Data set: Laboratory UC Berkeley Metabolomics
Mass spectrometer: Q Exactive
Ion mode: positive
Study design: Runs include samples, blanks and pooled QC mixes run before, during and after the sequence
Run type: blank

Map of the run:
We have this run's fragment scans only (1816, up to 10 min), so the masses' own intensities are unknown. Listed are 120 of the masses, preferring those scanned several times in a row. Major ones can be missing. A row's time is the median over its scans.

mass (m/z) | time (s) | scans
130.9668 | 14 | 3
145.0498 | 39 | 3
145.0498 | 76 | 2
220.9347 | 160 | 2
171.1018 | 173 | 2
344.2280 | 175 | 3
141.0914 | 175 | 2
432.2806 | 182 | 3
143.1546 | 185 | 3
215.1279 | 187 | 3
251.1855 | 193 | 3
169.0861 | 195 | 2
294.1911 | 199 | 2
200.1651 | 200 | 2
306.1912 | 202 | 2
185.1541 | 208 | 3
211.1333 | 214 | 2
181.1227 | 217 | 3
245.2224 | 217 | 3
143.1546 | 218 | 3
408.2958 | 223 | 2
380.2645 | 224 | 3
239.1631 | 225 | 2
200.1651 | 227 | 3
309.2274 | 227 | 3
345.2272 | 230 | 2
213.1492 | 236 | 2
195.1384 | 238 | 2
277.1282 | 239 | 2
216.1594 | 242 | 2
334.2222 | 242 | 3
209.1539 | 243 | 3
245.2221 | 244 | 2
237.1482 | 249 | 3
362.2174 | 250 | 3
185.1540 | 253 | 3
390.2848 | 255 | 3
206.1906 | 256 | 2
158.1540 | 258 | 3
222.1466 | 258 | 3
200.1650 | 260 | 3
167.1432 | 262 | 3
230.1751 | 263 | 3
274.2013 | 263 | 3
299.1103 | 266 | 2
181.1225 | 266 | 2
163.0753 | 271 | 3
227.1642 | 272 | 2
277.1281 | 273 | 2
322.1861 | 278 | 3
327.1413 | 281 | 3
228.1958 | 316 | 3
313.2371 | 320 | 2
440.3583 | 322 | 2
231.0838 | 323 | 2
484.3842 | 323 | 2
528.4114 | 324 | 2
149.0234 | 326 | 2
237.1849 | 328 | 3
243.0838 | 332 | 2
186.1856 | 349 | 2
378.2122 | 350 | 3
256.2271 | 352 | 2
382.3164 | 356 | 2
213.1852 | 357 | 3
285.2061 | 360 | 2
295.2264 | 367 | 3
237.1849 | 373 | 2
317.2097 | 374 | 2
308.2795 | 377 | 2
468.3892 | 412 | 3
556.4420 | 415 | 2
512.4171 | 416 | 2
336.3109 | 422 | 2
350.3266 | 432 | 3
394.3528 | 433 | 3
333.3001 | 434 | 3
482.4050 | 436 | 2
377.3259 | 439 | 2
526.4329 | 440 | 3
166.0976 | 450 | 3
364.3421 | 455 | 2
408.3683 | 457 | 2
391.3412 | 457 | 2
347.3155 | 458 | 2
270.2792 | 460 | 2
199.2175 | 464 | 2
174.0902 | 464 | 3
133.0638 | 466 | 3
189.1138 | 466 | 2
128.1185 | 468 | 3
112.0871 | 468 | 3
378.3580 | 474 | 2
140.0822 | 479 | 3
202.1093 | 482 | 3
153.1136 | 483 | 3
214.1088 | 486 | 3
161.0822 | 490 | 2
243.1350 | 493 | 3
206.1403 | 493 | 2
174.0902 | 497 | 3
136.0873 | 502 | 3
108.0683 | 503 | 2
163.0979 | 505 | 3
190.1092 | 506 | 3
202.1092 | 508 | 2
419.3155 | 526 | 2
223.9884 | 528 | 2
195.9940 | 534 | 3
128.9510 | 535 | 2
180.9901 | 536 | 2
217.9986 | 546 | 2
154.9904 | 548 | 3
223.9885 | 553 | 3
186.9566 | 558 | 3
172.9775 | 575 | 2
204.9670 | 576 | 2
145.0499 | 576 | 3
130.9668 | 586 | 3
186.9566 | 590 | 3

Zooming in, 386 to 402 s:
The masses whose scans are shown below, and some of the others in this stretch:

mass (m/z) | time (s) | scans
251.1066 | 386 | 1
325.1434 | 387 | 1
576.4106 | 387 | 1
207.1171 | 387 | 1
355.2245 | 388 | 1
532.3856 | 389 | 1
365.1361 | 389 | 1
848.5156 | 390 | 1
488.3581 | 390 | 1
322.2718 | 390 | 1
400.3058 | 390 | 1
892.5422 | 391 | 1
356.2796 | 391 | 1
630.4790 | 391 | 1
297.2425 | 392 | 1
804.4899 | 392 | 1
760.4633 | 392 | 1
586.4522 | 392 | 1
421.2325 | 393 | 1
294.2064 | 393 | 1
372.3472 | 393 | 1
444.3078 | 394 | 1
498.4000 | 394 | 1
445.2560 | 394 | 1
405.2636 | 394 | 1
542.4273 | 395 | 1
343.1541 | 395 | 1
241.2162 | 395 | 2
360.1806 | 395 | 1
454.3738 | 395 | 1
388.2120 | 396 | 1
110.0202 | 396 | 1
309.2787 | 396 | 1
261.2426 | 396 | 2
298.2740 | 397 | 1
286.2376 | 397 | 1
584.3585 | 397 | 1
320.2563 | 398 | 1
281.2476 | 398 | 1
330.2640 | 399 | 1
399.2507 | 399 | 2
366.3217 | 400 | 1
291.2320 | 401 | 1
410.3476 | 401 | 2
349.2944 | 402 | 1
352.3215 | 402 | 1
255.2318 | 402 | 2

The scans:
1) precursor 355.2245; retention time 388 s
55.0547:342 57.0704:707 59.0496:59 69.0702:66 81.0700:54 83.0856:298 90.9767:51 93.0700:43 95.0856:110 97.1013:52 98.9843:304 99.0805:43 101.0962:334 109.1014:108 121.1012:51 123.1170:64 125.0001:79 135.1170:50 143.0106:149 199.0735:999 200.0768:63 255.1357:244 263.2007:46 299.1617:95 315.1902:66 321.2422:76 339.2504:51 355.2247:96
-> Ion C16H36O6P+, likely [M+H]+ of C16H35O6P; structure open. Estimated probability 0.90.
Fragment ions: 55.0547: C4H7+; 57.0704: C4H9+; 59.0496: C3H7O+; 69.0702: C5H9+; 81.0700: C6H9+; 83.0856: C6H11+; 93.0700: C7H9+; 95.0856: C7H11+; 97.1013: C7H13+; 98.9843: H4O4P+; 99.0805: C6H11O+; 101.0962: C6H13O+; 109.1014: C8H13+; 121.1012: C9H13+; 123.1170: C9H15+; 125.0001: C2H6O4P+; 135.1170: C10H15+; 143.0106: C2H8O5P+; 199.0735: C6H16O5P+; 255.1357: C10H24O5P+; 299.1617: C12H28O6P+ (C4H8 lost); 355.2247: C16H36O6P+ precursor
Chance of each structure for C16H35O6P [M+H]+: 0.21 CCCCOCCOP(=O)(OCCCC)OCCOCCCC (in silico); 0.79 none of these

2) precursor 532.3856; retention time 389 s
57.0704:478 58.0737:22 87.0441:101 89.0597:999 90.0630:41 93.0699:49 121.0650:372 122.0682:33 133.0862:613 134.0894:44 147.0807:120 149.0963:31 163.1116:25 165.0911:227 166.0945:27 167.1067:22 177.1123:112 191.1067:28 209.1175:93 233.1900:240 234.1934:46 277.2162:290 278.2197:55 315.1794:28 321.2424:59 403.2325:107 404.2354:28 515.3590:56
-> [M+NH4]+ of C28H50O8, probably CC(C)(C)CC(C)(C)c1ccc(OCCOCCOCCOCCOCCOCCOCCO)cc1. Estimated probability 0.77. Class: Benzene and substituted derivatives.
Fragment ions: 57.0704: C4H9+ (piece *C(C)(C)C); 87.0441: C4H7O2+; 93.0699: C7H9+; 121.0650: C8H9O+; 147.0807: C10H11O+; 165.0911: C10H13O2+; 209.1175: C12H17O3+; 233.1900: C16H25O+ (piece *CCOc1ccc(C(C)(C)CC(C)(C)C)cc1); 277.2162: C18H29O2+ (piece *CCOCCOc1ccc(C(C)(C)CC(C)(C)C)cc1); 403.2325: C20H35O8+ (piece *c1ccc(OCCOCCOCCOCCOCCOCCOCCO)cc1); 515.3590: C28H51O8+ (NH3 lost)
Chance of each structure for C28H50O8 [M+NH4]+: 0.77 CC(C)(C)CC(C)(C)c1ccc(OCCOCCOCCOCCOCCOCCOCCO)cc1; 0.23 none of these

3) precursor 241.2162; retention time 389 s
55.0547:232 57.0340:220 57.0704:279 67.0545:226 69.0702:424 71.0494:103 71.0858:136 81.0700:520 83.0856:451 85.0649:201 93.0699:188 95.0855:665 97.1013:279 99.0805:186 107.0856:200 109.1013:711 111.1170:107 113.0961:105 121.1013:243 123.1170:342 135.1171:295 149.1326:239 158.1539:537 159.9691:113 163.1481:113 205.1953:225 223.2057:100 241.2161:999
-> The ion is C15H29O2+. Estimated probability 0.99.
Fragment ions: 55.0547: C4H7+; 57.0340: C3H5O+; 57.0704: C4H9+; 67.0545: C5H7+; 69.0702: C5H9+; 71.0494: C4H7O+; 71.0858: C5H11+; 81.0700: C6H9+; 83.0856: C6H11+; 85.0649: C5H9O+; 93.0699: C7H9+; 95.0855: C7H11+; 97.1013: C7H13+; 99.0805: C6H11O+; 107.0856: C8H11+; 109.1013: C8H13+; 111.1170: C8H15+; 113.0961: C7H13O+; 121.1013: C9H13+; 123.1170: C9H15+; 163.1481: C12H19+; 205.1953: C15H25+ (2 H2O lost); 223.2057: C15H27O+ (H2O lost); 241.2161: C15H29O2+ precursor

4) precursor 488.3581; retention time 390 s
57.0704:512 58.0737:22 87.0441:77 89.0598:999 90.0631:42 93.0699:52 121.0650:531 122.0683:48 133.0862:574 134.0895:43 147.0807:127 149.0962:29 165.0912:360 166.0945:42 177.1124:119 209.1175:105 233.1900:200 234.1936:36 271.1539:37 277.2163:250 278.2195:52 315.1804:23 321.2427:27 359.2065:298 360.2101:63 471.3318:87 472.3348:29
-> [M+NH4]+ of C26H46O7, probably CC(C)(C)CC(C)(C)c1ccc(OCCOCCOCCOCCOCCOCCO)cc1. Estimated probability 0.78. Class: Benzene and substituted derivatives.
Fragment ions: 57.0704: C4H9+ (piece *C(C)(C)C); 87.0441: C4H7O2+; 93.0699: C7H9+; 121.0650: C8H9O+; 147.0807: C10H11O+; 165.0912: C10H13O2+; 209.1175: C12H17O3+; 233.1900: C16H25O+ (piece *CCOc1ccc(C(C)(C)CC(C)(C)C)cc1); 359.2065: C18H31O7+ (piece *c1ccc(OCCOCCOCCOCCOCCOCCO)cc1); 471.3318: C26H47O7+ (NH3 lost)
Chance of each structure for C26H46O7 [M+NH4]+: 0.78 CC(C)(C)CC(C)(C)c1ccc(OCCOCCOCCOCCOCCOCCO)cc1; 0.22 none of these

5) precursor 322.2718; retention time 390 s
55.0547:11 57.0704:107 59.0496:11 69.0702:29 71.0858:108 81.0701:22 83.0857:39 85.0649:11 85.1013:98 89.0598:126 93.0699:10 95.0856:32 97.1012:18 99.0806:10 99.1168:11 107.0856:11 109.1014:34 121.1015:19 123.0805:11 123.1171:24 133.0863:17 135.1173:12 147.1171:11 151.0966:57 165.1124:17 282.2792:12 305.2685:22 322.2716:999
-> The ion is C18H37NNaO2+. Estimated probability 0.95. Class: Fatty Acyls. Another ion of the same compound would help confirm this.
Fragment ions: 55.0547: C4H7+; 57.0704: C4H9+; 59.0496: C3H7O+; 69.0702: C5H9+; 71.0858: C5H11+; 81.0701: C6H9+; 83.0857: C6H11+; 85.0649: C5H9O+; 85.1013: C6H13+; 93.0699: C7H9+; 95.0856: C7H11+; 97.1012: C7H13+; 99.0806: C6H11O+; 99.1168: C7H15+; 107.0856: C8H11+; 109.1014: C8H13+; 121.1015: C9H13+; 123.0805: C8H11O+; 123.1171: C9H15+; 135.1173: C10H15+; 147.1171: C11H15+; 282.2792: C18H36NO+ (HNaO lost); 322.2716: C18H37NNaO2+ precursor

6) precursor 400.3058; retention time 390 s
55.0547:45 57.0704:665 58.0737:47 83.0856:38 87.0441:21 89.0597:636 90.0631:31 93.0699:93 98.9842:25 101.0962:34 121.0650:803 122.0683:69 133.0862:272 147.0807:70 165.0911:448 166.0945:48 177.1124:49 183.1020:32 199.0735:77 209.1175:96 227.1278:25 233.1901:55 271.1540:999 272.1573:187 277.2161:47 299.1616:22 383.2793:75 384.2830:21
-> [M+NH4]+ of C22H38O5, probably Triton X-45(n=4), CC(C)(C)CC(C)(C)c1ccc(OCCOCCOCCOCCO)cc1. Estimated probability 0.79. Class: Benzene and substituted derivatives.
Fragment ions: 55.0547: C4H7+; 57.0704: C4H9+ (piece *C(C)(C)C); 93.0699: C7H9+; 121.0650: C8H9O+; 147.0807: C10H11O+; 165.0911: C10H13O2+; 209.1175: C12H17O3+; 271.1540: C14H23O5+ (piece *c1ccc(OCCOCCOCCOCCO)cc1); 383.2793: C22H39O5+ (NH3 lost)
Chance of each structure for C22H38O5 [M+NH4]+: 0.79 Triton X-45(n=4), CC(C)(C)CC(C)(C)c1ccc(OCCOCCOCCOCCO)cc1; 0.21 none of these

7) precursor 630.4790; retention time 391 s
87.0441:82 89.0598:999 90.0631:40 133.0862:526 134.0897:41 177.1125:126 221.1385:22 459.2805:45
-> Ion C31H68NO11+, likely [M+NH4]+ of C31H64O11; structure open. Estimated probability 0.92. Class: Organooxygen compounds.
Fragment ions: 87.0441: C4H7O2+; 89.0598: C4H9O2+; 133.0862: C6H13O3+; 177.1125: C8H17O4+; 459.2805: C20H43O11+
Chance of each structure for C31H64O11 [M+NH4]+: 0.25 CCCCCCCCCCCOCCOCCOCCOCCOCCOCCOCCOCCOCCOCCO; 0.10 CCCCCC(CCCCC)OCCOCCOCCOCCOCCOCCOCCOCCOCCOCCO; 0.03 CCCCCCCCCC(C)OCCOCCOCCOCCOCCOCCOCCOCCOCCOCCO (in silico); 0.62 none of these

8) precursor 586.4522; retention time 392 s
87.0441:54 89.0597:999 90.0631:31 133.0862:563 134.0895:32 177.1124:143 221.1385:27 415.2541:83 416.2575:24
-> Ion C29H64NO10+, likely [M+NH4]+ of C29H60O10; structure open. Estimated probability 0.97. Class: Organooxygen compounds.
Fragment ions: 87.0441: C4H7O2+; 89.0597: C4H9O2+; 133.0862: C6H13O3+; 177.1124: C8H17O4+; 415.2541: C18H39O10+
Chance of each structure for C29H60O10 [M+NH4]+: 0.17 CCCCCCCCCCCOCCOCCOCCOCCOCCOCCOCCOCCOCCO; 0.05 CCCCCCCCCC(C)OCCOCCOCCOCCOCCOCCOCCOCCOCCO (in silico); 0.78 none of these

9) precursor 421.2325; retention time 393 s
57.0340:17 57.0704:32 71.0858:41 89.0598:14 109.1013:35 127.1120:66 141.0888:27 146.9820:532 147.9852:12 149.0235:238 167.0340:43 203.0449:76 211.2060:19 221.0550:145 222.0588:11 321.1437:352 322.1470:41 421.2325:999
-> Formula C18H39O7P, ion [M+Na]+. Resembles Tri(butoxyethyl)phosphate (CCCCOCCOP(=O)(OCCOCCCC)OCCOCCCC) but not peak for peak; possibly an isomer. (Organic phosphoric acids and derivatives).
Fragment ions: 141.0888: C6H14NaO2+; 146.9820: C2H5NaO4P+; 203.0449: C6H13NaO4P+; 221.0550: C6H15NaO5P+; 321.1437: C12H27NaO6P+; 421.2325: C18H39NaO7P+ precursor

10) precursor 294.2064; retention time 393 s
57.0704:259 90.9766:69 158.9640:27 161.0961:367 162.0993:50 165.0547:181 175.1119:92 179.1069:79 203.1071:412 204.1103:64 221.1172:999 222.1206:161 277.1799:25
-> The ion is C17H28NO3+. Estimated probability 1.00.
Fragment ions: 57.0704: C4H9+; 161.0961: C11H13O+; 165.0547: C9H9O3+; 175.1119: C12H15O+; 179.1069: C11H15O2+; 221.1172: C13H17O3+ (C4H11N lost)

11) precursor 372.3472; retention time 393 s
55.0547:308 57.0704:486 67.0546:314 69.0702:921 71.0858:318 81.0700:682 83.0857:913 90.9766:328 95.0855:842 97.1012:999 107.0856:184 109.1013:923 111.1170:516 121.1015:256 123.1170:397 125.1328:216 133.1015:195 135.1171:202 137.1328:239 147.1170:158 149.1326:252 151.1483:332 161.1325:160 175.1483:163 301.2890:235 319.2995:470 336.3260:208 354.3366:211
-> The ion is C22H46NO3+. Estimated probability 0.99.
Fragment ions: 55.0547: C4H7+; 57.0704: C4H9+; 67.0546: C5H7+; 69.0702: C5H9+; 71.0858: C5H11+; 81.0700: C6H9+; 83.0857: C6H11+; 95.0855: C7H11+; 97.1012: C7H13+; 107.0856: C8H11+; 109.1013: C8H13+; 111.1170: C8H15+; 121.1015: C9H13+; 123.1170: C9H15+; 125.1328: C9H17+; 133.1015: C10H13+; 135.1171: C10H15+; 137.1328: C10H17+; 147.1170: C11H15+; 149.1326: C11H17+; 151.1483: C11H19+; 161.1325: C12H17+; 175.1483: C13H19+; 301.2890: C22H37+; 319.2995: C22H39O+ (2 H2O + NH3 lost); 336.3260: C22H42NO+ (2 H2O lost); 354.3366: C22H44NO2+ (H2O lost)

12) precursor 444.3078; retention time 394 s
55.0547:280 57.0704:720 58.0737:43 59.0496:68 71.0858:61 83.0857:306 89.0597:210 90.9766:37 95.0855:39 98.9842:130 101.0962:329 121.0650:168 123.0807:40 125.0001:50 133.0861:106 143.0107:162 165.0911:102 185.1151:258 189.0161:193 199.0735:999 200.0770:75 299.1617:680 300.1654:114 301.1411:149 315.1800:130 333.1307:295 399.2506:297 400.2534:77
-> Ion C20H47NO7P+, likely [M+NH4]+ of C20H43O7P; structure open. Estimated probability 0.83.
Fragment ions: 55.0547: C4H7+; 57.0704: C4H9+; 59.0496: C3H7O+; 71.0858: C5H11+; 83.0857: C6H11+; 89.0597: C4H9O2+; 98.9842: H4O4P+; 101.0962: C6H13O+; 121.0650: C8H9O+; 123.0807: C8H11O+; 125.0001: C2H6O4P+; 133.0861: C6H13O3+; 143.0107: C2H8O5P+; 165.0911: C10H13O2+; 189.0161: C3H10O7P+; 199.0735: C6H16O5P+; 299.1617: C12H28O6P+; 301.1411: C11H26O7P+; 399.2506: C18H40O7P+ (C2H7N lost)

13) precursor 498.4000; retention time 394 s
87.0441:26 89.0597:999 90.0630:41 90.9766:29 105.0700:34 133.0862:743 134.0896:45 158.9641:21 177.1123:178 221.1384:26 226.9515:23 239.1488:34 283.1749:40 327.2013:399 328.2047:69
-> Tentatively CCCCCCCCCCCOCCOCCOCCOCCOCCOCCOCCO or a related isomer (C25H52O8, [M+NH4]+). Estimated probability 0.53. Class: Organooxygen compounds.
Fragment ions: 89.0597: C4H9O2+; 133.0862: C6H13O3+; 177.1123: C8H17O4+; 327.2013: C14H31O8+

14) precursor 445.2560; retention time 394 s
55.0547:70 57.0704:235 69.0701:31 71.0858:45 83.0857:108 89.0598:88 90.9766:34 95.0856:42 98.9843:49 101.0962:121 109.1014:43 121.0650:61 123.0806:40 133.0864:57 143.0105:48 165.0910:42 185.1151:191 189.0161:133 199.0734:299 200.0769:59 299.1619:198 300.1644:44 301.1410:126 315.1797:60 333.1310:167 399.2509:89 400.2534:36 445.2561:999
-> Ion C24H38NaO6+, likely [M+Na]+ of C24H38O6; structure open. Estimated probability 0.93. Class: Benzene and substituted derivatives.
Fragment ions: 55.0547: C4H7+; 57.0704: C4H9+; 69.0701: C5H9+; 71.0858: C5H11+; 83.0857: C6H11+; 95.0856: C7H11+; 101.0962: C6H13O+; 109.1014: C8H13+; 121.0650: C8H9O+; 123.0806: C8H11O+; 143.0105: C7H4NaO2+; 165.0910: C10H13O2+; 185.1151: C8H18NaO3+; 189.0161: C8H6NaO4+; 199.0734: C11H12NaO2+; 299.1619: C17H24NaO3+; 301.1410: C16H22NaO4+; 315.1797: C16H27O6+; 333.1310: C16H22NaO6+; 399.2509: C23H36NaO4+ (CH2O2 lost); 445.2561: C24H38NaO6+ precursor

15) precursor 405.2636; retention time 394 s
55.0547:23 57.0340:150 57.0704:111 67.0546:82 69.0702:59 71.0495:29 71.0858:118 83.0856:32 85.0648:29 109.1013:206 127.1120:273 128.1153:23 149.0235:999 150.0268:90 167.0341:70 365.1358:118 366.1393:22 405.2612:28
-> Ion C24H37O5+, likely [M+H]+ of C24H36O5; structure open. Estimated probability 0.84.
Fragment ions: 57.0340: C3H5O+; 57.0704: C4H9+; 67.0546: C5H7+; 69.0702: C5H9+; 71.0858: C5H11+; 109.1013: C8H13+; 127.1120: C8H15O+; 149.0235: C8H5O3+; 167.0341: C8H7O4+; 405.2612: C24H37O5+ precursor

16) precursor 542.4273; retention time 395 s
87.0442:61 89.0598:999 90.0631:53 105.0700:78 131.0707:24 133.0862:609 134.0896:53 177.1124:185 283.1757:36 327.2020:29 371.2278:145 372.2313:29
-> Ion C27H60NO9+, likely [M+NH4]+ of C27H56O9; structure open. Estimated probability 0.98. Class: Organooxygen compounds.
Fragment ions: 87.0442: C4H7O2+; 89.0598: C4H9O2+; 105.0700: C8H9+; 133.0862: C6H13O3+; 177.1124: C8H17O4+; 371.2278: C16H35O9+
Chance of each structure for C27H56O9 [M+NH4]+: 0.18 CCCCCCCCCCCOCCOCCOCCOCCOCCOCCOCCOCCO; 0.10 CCCCCCCCCC(C)OCCOCCOCCOCCOCCOCCOCCOCCO (in silico); 0.04 CCCCCCCCC(CC)OCCOCCOCCOCCOCCOCCOCCOCCO (in silico); 0.68 none of these

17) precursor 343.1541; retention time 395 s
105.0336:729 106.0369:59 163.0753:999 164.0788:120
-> Tentatively Di(propylene glycol) dibenzoate, CC(COCC(C)OC(=O)c1ccccc1)OC(=O)c1ccccc1 (C20H22O5, [M+H]+). Estimated probability 0.61. Class: Benzene and substituted derivatives.
Fragment ions: 105.0336: C7H5O+; 163.0753: C10H11O2+
Chance of each structure for C20H22O5 [M+H]+: 0.61 Di(propylene glycol) dibenzoate, CC(COCC(C)OC(=O)c1ccccc1)OC(=O)c1ccccc1; 0.11 2-(2-benzoyloxypropoxy)propyl benzoate, CC(COC(=O)c1ccccc1)OCC(C)OC(=O)c1ccccc1; 0.10 3-(3-benzoyloxypropoxy)propyl benzoate, O=C(OCCCOCCCOC(=O)c1ccccc1)c1ccccc1; 0.09 2-(1-benzoyloxypropan-2-yloxy)propyl benzoate, CC(COC(=O)c1ccccc1)OC(C)COC(=O)c1ccccc1; 0.09 none of these

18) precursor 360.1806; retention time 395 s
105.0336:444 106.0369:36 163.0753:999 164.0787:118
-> Elutes with scan 17, and together they fit one molecule, C20H22O5, as [M+H]+ there and [M+NH4]+ here. Tentatively Di(propylene glycol) dibenzoate, CC(COCC(C)OC(=O)c1ccccc1)OC(=O)c1ccccc1 (C20H22O5, [M+NH4]+). Estimated probability 0.63. Class: Benzene and substituted derivatives.
Fragment ions: 105.0336: C7H5O+; 163.0753: C10H11O2+
Chance of each structure for C20H22O5 [M+NH4]+: 0.63 Di(propylene glycol) dibenzoate, CC(COCC(C)OC(=O)c1ccccc1)OC(=O)c1ccccc1; 0.14 2-(2-benzoyloxypropoxy)propyl benzoate, CC(COC(=O)c1ccccc1)OCC(C)OC(=O)c1ccccc1; 0.06 2-(1-benzoyloxypropan-2-yloxy)propyl benzoate, CC(COC(=O)c1ccccc1)OC(C)COC(=O)c1ccccc1; 0.04 3-(3-benzoyloxypropoxy)propyl benzoate, O=C(OCCCOCCCOC(=O)c1ccccc1)c1ccccc1; 0.13 none of these

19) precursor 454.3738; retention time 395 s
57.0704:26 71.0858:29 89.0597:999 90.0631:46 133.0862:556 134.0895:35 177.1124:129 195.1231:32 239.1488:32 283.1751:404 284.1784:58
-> Ion C23H52NO7+, likely [M+NH4]+ of C23H48O7; structure open. Estimated probability 0.98. Class: Organooxygen compounds.
Fragment ions: 89.0597: C4H9O2+; 133.0862: C6H13O3+; 177.1124: C8H17O4+; 283.1751: C12H27O7+
Chance of each structure for C23H48O7 [M+NH4]+: 0.13 CCCCCCCCCCCOCCOCCOCCOCCOCCOCCO; 0.11 CCCCCCCCCC(C)OCCOCCOCCOCCOCCOCCO (in silico); 0.03 CCCCCCC(CCCC)OCCOCCOCCOCCOCCOCCO; 0.03 CCCCCCCCC(CC)OCCOCCOCCOCCOCCOCCO (in silico); 0.70 none of these

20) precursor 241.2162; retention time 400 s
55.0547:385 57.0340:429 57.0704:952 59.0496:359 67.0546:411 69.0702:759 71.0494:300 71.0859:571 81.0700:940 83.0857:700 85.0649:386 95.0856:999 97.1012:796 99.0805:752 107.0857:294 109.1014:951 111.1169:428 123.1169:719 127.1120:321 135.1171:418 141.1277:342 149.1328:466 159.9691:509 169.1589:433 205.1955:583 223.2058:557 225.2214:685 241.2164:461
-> The ion is C15H29O2+. Estimated probability 0.99.
Fragment ions: 55.0547: C4H7+; 57.0340: C3H5O+; 57.0704: C4H9+; 59.0496: C3H7O+; 67.0546: C5H7+; 69.0702: C5H9+; 71.0494: C4H7O+; 71.0859: C5H11+; 81.0700: C6H9+; 83.0857: C6H11+; 85.0649: C5H9O+; 95.0856: C7H11+; 97.1012: C7H13+; 99.0805: C6H11O+; 107.0857: C8H11+; 109.1014: C8H13+; 111.1169: C8H15+; 123.1169: C9H15+; 127.1120: C8H15O+; 141.1277: C9H17O+; 169.1589: C11H21O+ (C4H8O lost); 205.1955: C15H25+ (2 H2O lost); 223.2058: C15H27O+ (H2O lost); 241.2164: C15H29O2+ precursor

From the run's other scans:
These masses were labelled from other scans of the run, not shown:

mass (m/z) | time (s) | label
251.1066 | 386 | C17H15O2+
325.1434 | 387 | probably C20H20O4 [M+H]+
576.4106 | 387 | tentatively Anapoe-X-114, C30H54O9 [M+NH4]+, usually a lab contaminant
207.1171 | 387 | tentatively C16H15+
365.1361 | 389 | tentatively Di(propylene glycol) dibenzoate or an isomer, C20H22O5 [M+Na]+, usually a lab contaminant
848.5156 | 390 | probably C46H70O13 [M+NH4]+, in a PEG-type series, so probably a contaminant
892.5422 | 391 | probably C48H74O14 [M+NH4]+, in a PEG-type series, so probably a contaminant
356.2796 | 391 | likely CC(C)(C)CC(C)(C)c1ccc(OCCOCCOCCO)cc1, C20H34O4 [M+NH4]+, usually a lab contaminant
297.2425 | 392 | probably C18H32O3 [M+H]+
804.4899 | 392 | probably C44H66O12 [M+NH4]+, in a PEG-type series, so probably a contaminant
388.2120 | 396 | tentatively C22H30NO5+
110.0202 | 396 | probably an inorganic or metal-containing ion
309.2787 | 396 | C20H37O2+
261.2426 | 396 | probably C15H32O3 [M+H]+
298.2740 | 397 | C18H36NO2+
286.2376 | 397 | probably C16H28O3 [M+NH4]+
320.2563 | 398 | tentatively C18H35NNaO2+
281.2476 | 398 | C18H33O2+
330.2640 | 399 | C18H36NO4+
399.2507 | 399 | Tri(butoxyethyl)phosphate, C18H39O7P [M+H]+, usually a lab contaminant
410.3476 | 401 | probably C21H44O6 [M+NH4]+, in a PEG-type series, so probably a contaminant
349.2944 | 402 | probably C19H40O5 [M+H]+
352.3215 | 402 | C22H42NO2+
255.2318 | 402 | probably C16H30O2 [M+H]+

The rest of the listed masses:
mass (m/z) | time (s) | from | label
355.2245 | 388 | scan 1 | probably C16H35O6P [M+H]+
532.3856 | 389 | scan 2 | likely CC(C)(C)CC(C)(C)c1ccc(OCCOCCOCCOCCOCCOCCOCCO)cc1, C28H50O8 [M+NH4]+, usually a lab contaminant
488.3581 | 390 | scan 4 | likely CC(C)(C)CC(C)(C)c1ccc(OCCOCCOCCOCCOCCOCCO)cc1, C26H46O7 [M+NH4]+, usually a lab contaminant
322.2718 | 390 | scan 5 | probably C18H37NNaO2+
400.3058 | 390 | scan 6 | likely Triton X-45(n=4), C22H38O5 [M+NH4]+, usually a lab contaminant
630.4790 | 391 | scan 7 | probably C31H64O11 [M+NH4]+, in a PEG-type series, so probably a contaminant
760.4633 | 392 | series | likely an ethoxylated polymer, one of a series with steps of C2H4O
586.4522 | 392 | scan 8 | probably C29H60O10 [M+NH4]+, in a PEG-type series, so probably a contaminant
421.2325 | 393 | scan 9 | tentatively Tri(butoxyethyl)phosphate or an isomer, C18H39O7P [M+Na]+, usually a lab contaminant
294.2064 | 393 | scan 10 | C17H28NO3+
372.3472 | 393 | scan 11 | C22H46NO3+
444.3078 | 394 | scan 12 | probably C20H43O7P [M+NH4]+
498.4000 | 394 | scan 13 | tentatively CCCCCCCCCCCOCCOCCOCCOCCOCCOCCOCCO or an isomer, C25H52O8 [M+NH4]+, usually a lab contaminant
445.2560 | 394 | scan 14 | probably C24H38O6 [M+Na]+
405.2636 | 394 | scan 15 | probably C24H36O5 [M+H]+
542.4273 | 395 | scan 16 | probably C27H56O9 [M+NH4]+, in a PEG-type series, so probably a contaminant
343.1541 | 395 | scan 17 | tentatively Di(propylene glycol) dibenzoate, C20H22O5 [M+H]+, usually a lab contaminant
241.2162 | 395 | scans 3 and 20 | C15H29O2+
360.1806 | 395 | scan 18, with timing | probably [M+NH4]+ of the molecule that gives 343.1541 (tentatively Di(propylene glycol) dibenzoate), usually a lab contaminant
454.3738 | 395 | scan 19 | probably C23H48O7 [M+NH4]+, in a PEG-type series, so probably a contaminant
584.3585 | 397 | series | likely an ethoxylated polymer, one of a series with steps of C2H4O
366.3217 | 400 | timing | probably [M+NH4]+ of the molecule that gives 349.2944 (C19H40O5)
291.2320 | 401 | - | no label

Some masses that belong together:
- At 395 s, 2 masses probably come from one molecule, tentatively Di(propylene glycol) dibenzoate (C20H22O5), usually a lab contaminant: 343.1541 [M+H]+ and 360.1806 [M+NH4]+.
- At 402 s, 2 masses probably come from one molecule, C19H40O5: 349.2944 [M+H]+ and 366.3217 [M+NH4]+.